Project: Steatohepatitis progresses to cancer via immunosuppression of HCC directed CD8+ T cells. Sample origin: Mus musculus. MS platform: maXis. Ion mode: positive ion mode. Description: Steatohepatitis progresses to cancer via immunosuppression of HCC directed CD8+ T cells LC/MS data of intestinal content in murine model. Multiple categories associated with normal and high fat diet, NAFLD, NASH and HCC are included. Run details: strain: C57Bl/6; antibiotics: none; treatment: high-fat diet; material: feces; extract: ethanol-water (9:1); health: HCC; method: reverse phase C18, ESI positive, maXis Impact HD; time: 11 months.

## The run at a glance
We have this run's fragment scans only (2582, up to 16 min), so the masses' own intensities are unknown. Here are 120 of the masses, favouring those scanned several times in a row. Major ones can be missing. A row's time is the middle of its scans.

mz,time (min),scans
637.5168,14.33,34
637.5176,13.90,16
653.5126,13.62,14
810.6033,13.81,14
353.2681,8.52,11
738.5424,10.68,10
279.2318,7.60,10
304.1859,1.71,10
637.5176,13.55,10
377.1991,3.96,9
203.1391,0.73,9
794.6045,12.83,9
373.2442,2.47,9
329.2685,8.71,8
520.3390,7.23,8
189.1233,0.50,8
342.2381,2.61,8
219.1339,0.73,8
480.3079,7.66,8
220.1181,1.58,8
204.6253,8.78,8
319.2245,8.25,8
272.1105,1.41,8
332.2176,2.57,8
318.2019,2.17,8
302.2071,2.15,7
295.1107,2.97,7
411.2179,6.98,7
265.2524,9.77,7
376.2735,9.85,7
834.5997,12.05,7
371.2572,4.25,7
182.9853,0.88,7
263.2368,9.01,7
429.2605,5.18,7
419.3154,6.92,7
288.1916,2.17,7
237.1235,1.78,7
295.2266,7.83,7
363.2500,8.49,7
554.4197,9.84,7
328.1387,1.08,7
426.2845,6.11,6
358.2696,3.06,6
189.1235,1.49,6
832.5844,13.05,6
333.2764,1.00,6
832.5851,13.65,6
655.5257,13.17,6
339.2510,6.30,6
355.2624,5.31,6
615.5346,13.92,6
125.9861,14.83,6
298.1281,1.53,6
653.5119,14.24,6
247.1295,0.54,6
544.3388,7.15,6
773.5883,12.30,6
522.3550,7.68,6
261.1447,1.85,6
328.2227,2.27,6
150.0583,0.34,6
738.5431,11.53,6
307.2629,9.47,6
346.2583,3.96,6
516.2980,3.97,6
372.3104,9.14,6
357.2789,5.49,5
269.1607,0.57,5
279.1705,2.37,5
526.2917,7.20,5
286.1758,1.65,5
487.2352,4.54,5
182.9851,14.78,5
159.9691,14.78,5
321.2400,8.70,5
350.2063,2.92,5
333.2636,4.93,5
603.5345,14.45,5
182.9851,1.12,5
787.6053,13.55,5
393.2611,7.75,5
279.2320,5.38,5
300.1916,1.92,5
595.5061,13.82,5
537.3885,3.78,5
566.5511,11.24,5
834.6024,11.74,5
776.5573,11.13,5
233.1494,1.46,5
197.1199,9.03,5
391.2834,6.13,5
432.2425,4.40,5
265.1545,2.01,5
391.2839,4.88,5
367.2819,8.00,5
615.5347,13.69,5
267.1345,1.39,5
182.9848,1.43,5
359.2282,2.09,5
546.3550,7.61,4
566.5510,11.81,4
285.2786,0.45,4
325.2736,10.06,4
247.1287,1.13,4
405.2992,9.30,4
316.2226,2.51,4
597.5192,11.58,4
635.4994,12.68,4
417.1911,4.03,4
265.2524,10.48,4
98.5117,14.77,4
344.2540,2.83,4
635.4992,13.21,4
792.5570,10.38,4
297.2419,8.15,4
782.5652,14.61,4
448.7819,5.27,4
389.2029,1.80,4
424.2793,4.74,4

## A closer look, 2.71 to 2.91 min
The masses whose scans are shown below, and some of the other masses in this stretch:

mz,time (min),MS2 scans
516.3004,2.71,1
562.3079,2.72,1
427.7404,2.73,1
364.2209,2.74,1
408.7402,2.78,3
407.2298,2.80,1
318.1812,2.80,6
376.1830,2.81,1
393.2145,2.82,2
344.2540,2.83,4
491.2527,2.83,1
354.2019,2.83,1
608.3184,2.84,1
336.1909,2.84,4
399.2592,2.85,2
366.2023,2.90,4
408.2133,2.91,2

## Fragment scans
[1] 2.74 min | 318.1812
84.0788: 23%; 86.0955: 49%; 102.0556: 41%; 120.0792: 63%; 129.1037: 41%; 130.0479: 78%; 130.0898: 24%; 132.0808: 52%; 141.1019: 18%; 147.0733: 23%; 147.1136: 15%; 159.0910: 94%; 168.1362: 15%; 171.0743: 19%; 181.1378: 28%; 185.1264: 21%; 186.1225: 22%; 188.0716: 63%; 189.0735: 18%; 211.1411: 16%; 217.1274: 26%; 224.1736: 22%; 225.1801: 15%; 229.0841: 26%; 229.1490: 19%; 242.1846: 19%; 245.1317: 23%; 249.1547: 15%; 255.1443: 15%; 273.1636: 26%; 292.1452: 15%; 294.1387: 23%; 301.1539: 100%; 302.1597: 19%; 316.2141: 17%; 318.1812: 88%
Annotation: C17H24N3O3+; most likely C17H23N3O3 as [M+H]+. No structure assigned.

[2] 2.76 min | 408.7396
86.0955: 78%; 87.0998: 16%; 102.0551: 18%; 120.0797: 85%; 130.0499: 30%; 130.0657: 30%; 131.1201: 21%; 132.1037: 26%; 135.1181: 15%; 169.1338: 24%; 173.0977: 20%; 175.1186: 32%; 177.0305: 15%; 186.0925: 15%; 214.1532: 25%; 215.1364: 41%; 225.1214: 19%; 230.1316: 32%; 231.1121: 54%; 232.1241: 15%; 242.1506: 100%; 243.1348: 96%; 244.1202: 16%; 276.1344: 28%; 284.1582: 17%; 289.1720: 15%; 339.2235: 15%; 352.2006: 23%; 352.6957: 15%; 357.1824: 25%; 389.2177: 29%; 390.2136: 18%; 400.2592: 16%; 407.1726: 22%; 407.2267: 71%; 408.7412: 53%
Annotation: Fragments with one fitting formula: 169.1338 C9H17N2O+, 130.0499 C5H8NO3+, 102.0551 C4H8NO2+.

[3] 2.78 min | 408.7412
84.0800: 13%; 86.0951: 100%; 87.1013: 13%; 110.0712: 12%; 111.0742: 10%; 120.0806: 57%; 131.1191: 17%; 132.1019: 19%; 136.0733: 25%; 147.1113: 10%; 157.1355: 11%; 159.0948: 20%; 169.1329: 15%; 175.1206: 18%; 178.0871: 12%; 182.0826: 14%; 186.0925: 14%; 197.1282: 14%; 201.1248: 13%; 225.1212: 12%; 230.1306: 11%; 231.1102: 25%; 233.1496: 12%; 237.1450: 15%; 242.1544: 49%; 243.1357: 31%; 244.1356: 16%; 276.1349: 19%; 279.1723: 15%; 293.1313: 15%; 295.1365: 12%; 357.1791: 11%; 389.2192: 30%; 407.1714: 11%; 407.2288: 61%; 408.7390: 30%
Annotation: Fragments with one fitting formula: 132.1019 C6H14NO2+, 120.0806 C8H10N+, 110.0712 C5H8N3+. Often a marker: 120.0806 (phenylalanine immonium); isomers are possible.

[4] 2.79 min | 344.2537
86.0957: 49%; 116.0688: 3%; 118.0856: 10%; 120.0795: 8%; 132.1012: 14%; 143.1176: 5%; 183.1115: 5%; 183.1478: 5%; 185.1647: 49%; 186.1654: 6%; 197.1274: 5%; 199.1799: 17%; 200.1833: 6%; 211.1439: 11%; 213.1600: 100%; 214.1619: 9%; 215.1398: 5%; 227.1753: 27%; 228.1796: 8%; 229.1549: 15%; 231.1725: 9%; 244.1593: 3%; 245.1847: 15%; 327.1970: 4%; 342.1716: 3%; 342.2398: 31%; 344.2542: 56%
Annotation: C17H34N3O4+; most likely C17H33N3O4 as [M+H]+. No structure assigned. Estimated probability 0.97.
Peak formulas, by exact mass:
- 86.0957 C5H12N+
- 118.0856 C5H12NO2+
- 132.1012 C6H14NO2+
- 143.1176 C7H15N2O+
- 185.1647 C10H21N2O+ loss of C7H13NO3
- 197.1274 C10H17N2O2+ loss of C7H17NO2
- 199.1799 C11H23N2O+ loss of C6H11NO3
- 211.1439 C11H19N2O2+ loss of C6H15NO2
- 213.1600 C11H21N2O2+ loss of C6H13NO2
- 215.1398 C10H19N2O3+ loss of C7H15NO
- 227.1753 C12H23N2O2+ loss of C5H11NO2
- 229.1549 C11H21N2O3+ loss of C6H13NO
- 344.2542 precursor

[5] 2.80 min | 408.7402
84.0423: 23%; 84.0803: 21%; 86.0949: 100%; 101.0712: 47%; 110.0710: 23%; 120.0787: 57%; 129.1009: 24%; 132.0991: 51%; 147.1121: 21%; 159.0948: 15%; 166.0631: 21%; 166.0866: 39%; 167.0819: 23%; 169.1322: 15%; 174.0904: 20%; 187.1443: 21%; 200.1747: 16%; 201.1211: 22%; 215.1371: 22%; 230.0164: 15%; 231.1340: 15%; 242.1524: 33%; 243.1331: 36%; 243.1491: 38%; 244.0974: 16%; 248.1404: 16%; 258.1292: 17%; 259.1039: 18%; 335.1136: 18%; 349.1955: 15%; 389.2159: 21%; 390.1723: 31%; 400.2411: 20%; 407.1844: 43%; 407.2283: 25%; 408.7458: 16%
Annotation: Fragments with one fitting formula: 167.0819 C8H11N2O2+, 166.0866 C9H12NO2+, 147.1121 C6H15N2O2+, 110.0710 C5H8N3+, 101.0712 C4H9N2O+, 84.0803 C5H10N+. Often a marker: 110.0710 (histidine immonium), 84.0803 (lysine or pipecolate immonium); isomers are possible.

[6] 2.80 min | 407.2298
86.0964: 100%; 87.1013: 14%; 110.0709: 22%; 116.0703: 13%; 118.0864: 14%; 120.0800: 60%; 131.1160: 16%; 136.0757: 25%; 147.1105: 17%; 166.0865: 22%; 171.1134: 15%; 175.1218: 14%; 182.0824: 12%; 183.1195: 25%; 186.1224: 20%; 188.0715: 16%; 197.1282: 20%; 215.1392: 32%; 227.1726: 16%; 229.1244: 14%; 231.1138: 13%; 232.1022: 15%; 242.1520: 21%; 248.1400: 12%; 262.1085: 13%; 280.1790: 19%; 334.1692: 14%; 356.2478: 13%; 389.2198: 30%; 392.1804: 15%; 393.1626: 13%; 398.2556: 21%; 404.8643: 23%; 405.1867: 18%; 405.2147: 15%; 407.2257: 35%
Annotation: Mass differences fit H2O to 389.2198. Fragments with one fitting formula: 166.0865 C9H12NO2+, 136.0757 C8H10NO+, 118.0864 C5H12NO2+, 116.0703 C5H10NO2+, 110.0709 C5H8N3+, 86.0964 C5H12N+. Often a marker: 136.0757 (tyrosine immonium), 110.0709 (histidine immonium), 86.0964 (leucine or isoleucine immonium); isomers are possible.

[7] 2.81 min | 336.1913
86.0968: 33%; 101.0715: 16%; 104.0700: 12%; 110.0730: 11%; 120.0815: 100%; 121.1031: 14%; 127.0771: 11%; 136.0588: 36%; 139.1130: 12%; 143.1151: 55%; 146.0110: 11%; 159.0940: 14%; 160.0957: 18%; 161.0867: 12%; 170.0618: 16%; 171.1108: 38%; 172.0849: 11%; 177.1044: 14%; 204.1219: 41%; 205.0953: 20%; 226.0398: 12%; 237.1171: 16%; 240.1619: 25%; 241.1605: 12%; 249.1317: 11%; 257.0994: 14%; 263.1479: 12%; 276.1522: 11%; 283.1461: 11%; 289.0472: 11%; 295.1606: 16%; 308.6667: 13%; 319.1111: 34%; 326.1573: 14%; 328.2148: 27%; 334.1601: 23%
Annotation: Best ion formula, uncertain: C17H26N3O4+. Much of the strong signal is not assigned to this ion.

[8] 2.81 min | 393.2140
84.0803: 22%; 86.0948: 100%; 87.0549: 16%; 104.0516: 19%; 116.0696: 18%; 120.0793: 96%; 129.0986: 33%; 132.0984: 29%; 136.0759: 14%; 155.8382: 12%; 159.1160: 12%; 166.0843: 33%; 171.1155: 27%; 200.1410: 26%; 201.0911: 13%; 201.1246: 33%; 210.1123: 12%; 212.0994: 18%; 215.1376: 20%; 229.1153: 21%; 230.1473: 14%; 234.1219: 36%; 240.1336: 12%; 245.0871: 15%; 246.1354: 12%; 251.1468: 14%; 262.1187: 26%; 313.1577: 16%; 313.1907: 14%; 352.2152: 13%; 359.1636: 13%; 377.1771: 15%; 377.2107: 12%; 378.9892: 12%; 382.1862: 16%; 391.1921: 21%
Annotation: Fragments with one fitting formula: 159.1160 C12H15+, 136.0759 C8H10NO+, 87.0549 C3H7N2O+, 84.0803 C5H10N+. Often a marker: 84.0803 (lysine or pipecolate immonium); isomers are possible.

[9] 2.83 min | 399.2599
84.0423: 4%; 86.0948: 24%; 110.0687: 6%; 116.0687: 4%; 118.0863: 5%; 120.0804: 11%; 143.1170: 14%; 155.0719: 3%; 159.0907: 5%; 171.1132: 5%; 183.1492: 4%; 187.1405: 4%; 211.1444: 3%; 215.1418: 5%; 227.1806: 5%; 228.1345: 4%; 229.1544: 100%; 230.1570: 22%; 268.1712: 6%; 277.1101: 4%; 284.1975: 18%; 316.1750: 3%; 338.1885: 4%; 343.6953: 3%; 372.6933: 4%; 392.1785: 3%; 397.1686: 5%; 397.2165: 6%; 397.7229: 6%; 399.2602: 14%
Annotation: C19H35N4O5+; most likely C19H34N4O5 as [M+H]+. No structure assigned. A better scan would help confirm this. Estimated probability 0.76.
Peak formulas, by exact mass:
- 118.0863 C5H12NO2+
- 120.0804 C8H10N+
- 143.1170 C7H15N2O+
- 159.0907 C10H11N2+
- 171.1132 C8H15N2O2+
- 229.1544 C11H21N2O3+ loss of C8H14N2O2
- 284.1975 C14H26N3O3+ loss of C5H9NO2
- 399.2602 precursor
Ranked candidates for C19H34N4O5 [M+H]+:
- CCC(C)C(NC(=O)C1CCCN1C(=O)C(NC(=O)C(C)N)C(C)C)C(=O)O (16%)
- none of these (84%)

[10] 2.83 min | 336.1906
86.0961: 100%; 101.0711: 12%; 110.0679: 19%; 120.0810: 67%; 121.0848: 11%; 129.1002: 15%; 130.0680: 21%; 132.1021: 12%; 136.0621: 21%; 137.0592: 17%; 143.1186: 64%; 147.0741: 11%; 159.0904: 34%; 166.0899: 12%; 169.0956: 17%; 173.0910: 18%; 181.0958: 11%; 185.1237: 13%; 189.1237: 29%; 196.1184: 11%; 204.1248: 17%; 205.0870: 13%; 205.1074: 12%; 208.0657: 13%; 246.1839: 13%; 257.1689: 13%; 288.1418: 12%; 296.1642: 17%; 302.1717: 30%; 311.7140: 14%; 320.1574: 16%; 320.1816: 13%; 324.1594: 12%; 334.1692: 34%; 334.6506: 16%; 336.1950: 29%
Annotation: Ion formula C17H26N3O4+; adduct and structure open. A better scan would help confirm this.

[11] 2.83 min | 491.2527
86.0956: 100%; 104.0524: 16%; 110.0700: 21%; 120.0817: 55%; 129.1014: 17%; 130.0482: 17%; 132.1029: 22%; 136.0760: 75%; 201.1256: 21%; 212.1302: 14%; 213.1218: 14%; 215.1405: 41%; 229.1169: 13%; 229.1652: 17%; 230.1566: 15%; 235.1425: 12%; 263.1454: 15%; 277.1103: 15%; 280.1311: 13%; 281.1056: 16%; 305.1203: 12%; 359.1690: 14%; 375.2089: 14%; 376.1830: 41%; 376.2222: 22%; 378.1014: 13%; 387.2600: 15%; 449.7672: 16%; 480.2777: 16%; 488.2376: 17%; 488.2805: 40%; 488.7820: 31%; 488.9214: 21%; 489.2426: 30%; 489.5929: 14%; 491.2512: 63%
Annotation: Fragments with one fitting formula: 136.0760 C8H10NO+. Often a marker: 136.0760 (tyrosine immonium); isomers are possible.

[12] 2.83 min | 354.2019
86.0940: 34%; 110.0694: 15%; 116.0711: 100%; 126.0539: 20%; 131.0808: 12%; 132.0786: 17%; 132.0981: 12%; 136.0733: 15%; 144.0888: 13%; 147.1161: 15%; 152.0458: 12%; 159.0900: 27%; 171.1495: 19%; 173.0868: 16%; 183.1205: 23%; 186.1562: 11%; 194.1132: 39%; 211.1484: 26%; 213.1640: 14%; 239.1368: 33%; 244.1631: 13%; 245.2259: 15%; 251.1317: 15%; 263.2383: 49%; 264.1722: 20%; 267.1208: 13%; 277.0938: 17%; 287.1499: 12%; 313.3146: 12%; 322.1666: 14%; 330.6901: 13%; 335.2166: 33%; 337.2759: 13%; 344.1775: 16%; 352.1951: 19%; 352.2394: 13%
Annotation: Best ion formula, uncertain: C17H28N3O5+.

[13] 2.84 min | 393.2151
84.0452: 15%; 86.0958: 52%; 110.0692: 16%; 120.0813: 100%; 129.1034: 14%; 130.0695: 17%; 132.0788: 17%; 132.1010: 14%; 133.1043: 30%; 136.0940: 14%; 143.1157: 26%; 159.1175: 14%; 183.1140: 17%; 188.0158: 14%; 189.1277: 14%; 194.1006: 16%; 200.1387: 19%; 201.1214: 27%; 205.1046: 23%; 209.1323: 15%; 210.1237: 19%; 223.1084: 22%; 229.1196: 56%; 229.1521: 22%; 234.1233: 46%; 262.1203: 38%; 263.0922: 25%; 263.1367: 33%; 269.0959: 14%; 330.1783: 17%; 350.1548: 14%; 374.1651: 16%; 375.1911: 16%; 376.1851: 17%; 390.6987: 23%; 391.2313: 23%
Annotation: Fragments with one fitting formula: 120.0813 C8H10N+, 86.0958 C5H12N+. Often a marker: 120.0813 (phenylalanine immonium), 86.0958 (leucine or isoleucine immonium); isomers are possible.

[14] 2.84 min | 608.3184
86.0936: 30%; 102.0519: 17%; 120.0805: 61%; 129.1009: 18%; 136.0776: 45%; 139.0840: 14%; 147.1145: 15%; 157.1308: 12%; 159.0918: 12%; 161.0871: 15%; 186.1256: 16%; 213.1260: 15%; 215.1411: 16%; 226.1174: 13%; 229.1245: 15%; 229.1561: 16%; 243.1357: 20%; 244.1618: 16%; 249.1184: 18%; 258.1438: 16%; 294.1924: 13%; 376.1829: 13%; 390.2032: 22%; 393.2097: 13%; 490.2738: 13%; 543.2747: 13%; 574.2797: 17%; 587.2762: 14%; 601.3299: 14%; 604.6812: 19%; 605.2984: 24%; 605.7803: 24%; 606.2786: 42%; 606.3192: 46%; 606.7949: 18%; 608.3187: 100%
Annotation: Fragments with one fitting formula: 159.0918 C10H11N2+, 120.0805 C8H10N+. Often a marker: 159.0918 (tryptophan immonium), 120.0805 (phenylalanine immonium); isomers are possible.

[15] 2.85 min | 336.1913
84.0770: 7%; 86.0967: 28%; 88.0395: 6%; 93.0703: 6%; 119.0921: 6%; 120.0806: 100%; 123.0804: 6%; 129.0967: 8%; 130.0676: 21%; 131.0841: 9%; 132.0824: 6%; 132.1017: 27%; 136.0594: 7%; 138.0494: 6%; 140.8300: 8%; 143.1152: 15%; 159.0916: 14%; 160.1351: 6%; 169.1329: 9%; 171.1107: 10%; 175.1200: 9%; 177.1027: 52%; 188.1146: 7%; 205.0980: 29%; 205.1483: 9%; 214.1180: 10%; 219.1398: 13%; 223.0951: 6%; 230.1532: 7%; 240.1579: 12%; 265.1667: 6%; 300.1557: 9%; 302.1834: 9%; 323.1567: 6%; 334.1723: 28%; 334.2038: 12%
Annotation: C17H26N3O4+; most likely C17H25N3O4 as [M+H]+. No structure assigned. Estimated probability 0.83.
Peak formulas, by exact mass:
- 86.0967 C5H12N+
- 88.0395 C3H6NO2+
- 93.0703 C7H9+
- 120.0806 C8H10N+
- 123.0804 C8H11O+
- 132.1017 C6H14NO2+
- 136.0594 C4H10NO4+
- 159.0916 C10H11N2+ loss of C7H15NO4
- 169.1329 C9H17N2O+ loss of C8H9NO3
- 177.1027 C10H13N2O+ loss of C7H13NO3
- 205.0980 C11H13N2O2+ loss of C6H13NO2
- 214.1180 C9H16N3O3+ loss of C8H10O
- 230.1532 C15H20NO+ loss of C2H6N2O3
Ranked candidates for C17H25N3O4 [M+H]+:
- Phe-Gly-Leu, CC(C)CC(NC(=O)CNC(=O)C(N)Cc1ccccc1)C(=O)O (15%)
- Gly-Phe-Leu, CC(C)CC(NC(=O)C(Cc1ccccc1)NC(=O)CN)C(=O)O (10%)
- Leu-Gly-Phe, CC(C)CC(N)C(=O)NCC(=O)NC(Cc1ccccc1)C(=O)O (9%)
- Gly-Leu-Phe, CC(C)CC(NC(=O)CN)C(=O)NC(Cc1ccccc1)C(=O)O (5%)
- Phe-Gly-Ile, CCC(C)C(NC(=O)CNC(=O)C(N)Cc1ccccc1)C(=O)O (5%)
- none of these (56%)

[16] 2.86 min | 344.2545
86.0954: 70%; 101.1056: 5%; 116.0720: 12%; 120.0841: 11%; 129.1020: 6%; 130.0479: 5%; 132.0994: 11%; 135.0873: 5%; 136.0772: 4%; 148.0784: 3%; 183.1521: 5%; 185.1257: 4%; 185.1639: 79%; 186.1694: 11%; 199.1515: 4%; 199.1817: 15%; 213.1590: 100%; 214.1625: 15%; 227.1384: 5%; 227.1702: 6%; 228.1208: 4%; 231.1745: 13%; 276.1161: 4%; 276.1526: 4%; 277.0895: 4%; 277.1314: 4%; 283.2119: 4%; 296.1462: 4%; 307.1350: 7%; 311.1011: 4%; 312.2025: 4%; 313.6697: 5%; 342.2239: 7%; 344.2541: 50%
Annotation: C17H34N3O4+; most likely C17H33N3O4 as [M+H]+. No structure assigned. A better scan would help confirm this. Estimated probability 0.75.
Peak formulas, by exact mass:
- 86.0954 C5H12N+
- 129.1020 C6H13N2O+
- 185.1639 C10H21N2O+ loss of C7H13NO3
- 213.1590 C11H21N2O2+ loss of C6H13NO2
- 227.1384 C11H19N2O3+ loss of C6H15NO
- 231.1745 C16H23O+
- 344.2541 precursor
Ranked candidates for C17H33N3O4 [M+H]+:
- Ile-Val-Ile, CCC(C)C(N)C(=O)NC(C(=O)NC(C(=O)O)C(C)CC)C(C)C (15%)
- Leu-Val-Ile, CCC(C)C(NC(=O)C(NC(=O)C(N)CC(C)C)C(C)C)C(=O)O (6%)
- Leu-Val-Leu, CC(C)CC(N)C(=O)NC(C(=O)NC(CC(C)C)C(=O)O)C(C)C (4%)
- Val-Ile-Ile, CCC(C)C(NC(=O)C(NC(=O)C(N)C(C)C)C(C)CC)C(=O)O (4%)
- Ile-Val-Leu, CCC(C)C(N)C(=O)NC(C(=O)NC(CC(C)C)C(=O)O)C(C)C (4%)
- none of these (67%)

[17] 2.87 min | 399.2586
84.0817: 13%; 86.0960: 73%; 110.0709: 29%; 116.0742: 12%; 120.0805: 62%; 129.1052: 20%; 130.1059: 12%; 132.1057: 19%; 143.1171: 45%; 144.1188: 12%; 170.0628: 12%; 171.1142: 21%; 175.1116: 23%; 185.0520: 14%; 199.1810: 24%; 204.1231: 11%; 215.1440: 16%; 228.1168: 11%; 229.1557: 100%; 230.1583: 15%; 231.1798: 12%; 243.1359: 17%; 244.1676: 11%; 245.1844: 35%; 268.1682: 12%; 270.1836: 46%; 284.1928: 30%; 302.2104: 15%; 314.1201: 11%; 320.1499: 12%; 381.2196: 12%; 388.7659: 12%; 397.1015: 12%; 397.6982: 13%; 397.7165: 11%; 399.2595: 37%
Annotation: Ion formula C19H35N4O5+; adduct and structure open. A better scan would help confirm this.

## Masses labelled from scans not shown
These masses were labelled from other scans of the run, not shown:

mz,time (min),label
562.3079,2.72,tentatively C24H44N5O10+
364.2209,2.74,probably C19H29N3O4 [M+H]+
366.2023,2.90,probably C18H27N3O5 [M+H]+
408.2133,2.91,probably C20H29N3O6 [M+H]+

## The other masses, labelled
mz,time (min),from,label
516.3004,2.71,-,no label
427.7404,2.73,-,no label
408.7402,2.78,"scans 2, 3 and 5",no label
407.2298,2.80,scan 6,no label
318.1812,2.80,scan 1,probably C17H23N3O3 [M+H]+
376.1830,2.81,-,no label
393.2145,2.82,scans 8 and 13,no label
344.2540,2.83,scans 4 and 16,probably C17H33N3O4 [M+H]+
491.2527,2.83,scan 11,no label
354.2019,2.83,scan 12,tentatively C17H28N3O5+
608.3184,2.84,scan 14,no label
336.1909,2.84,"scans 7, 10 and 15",probably C17H25N3O4 [M+H]+
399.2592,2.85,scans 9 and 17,probably C19H34N4O5 [M+H]+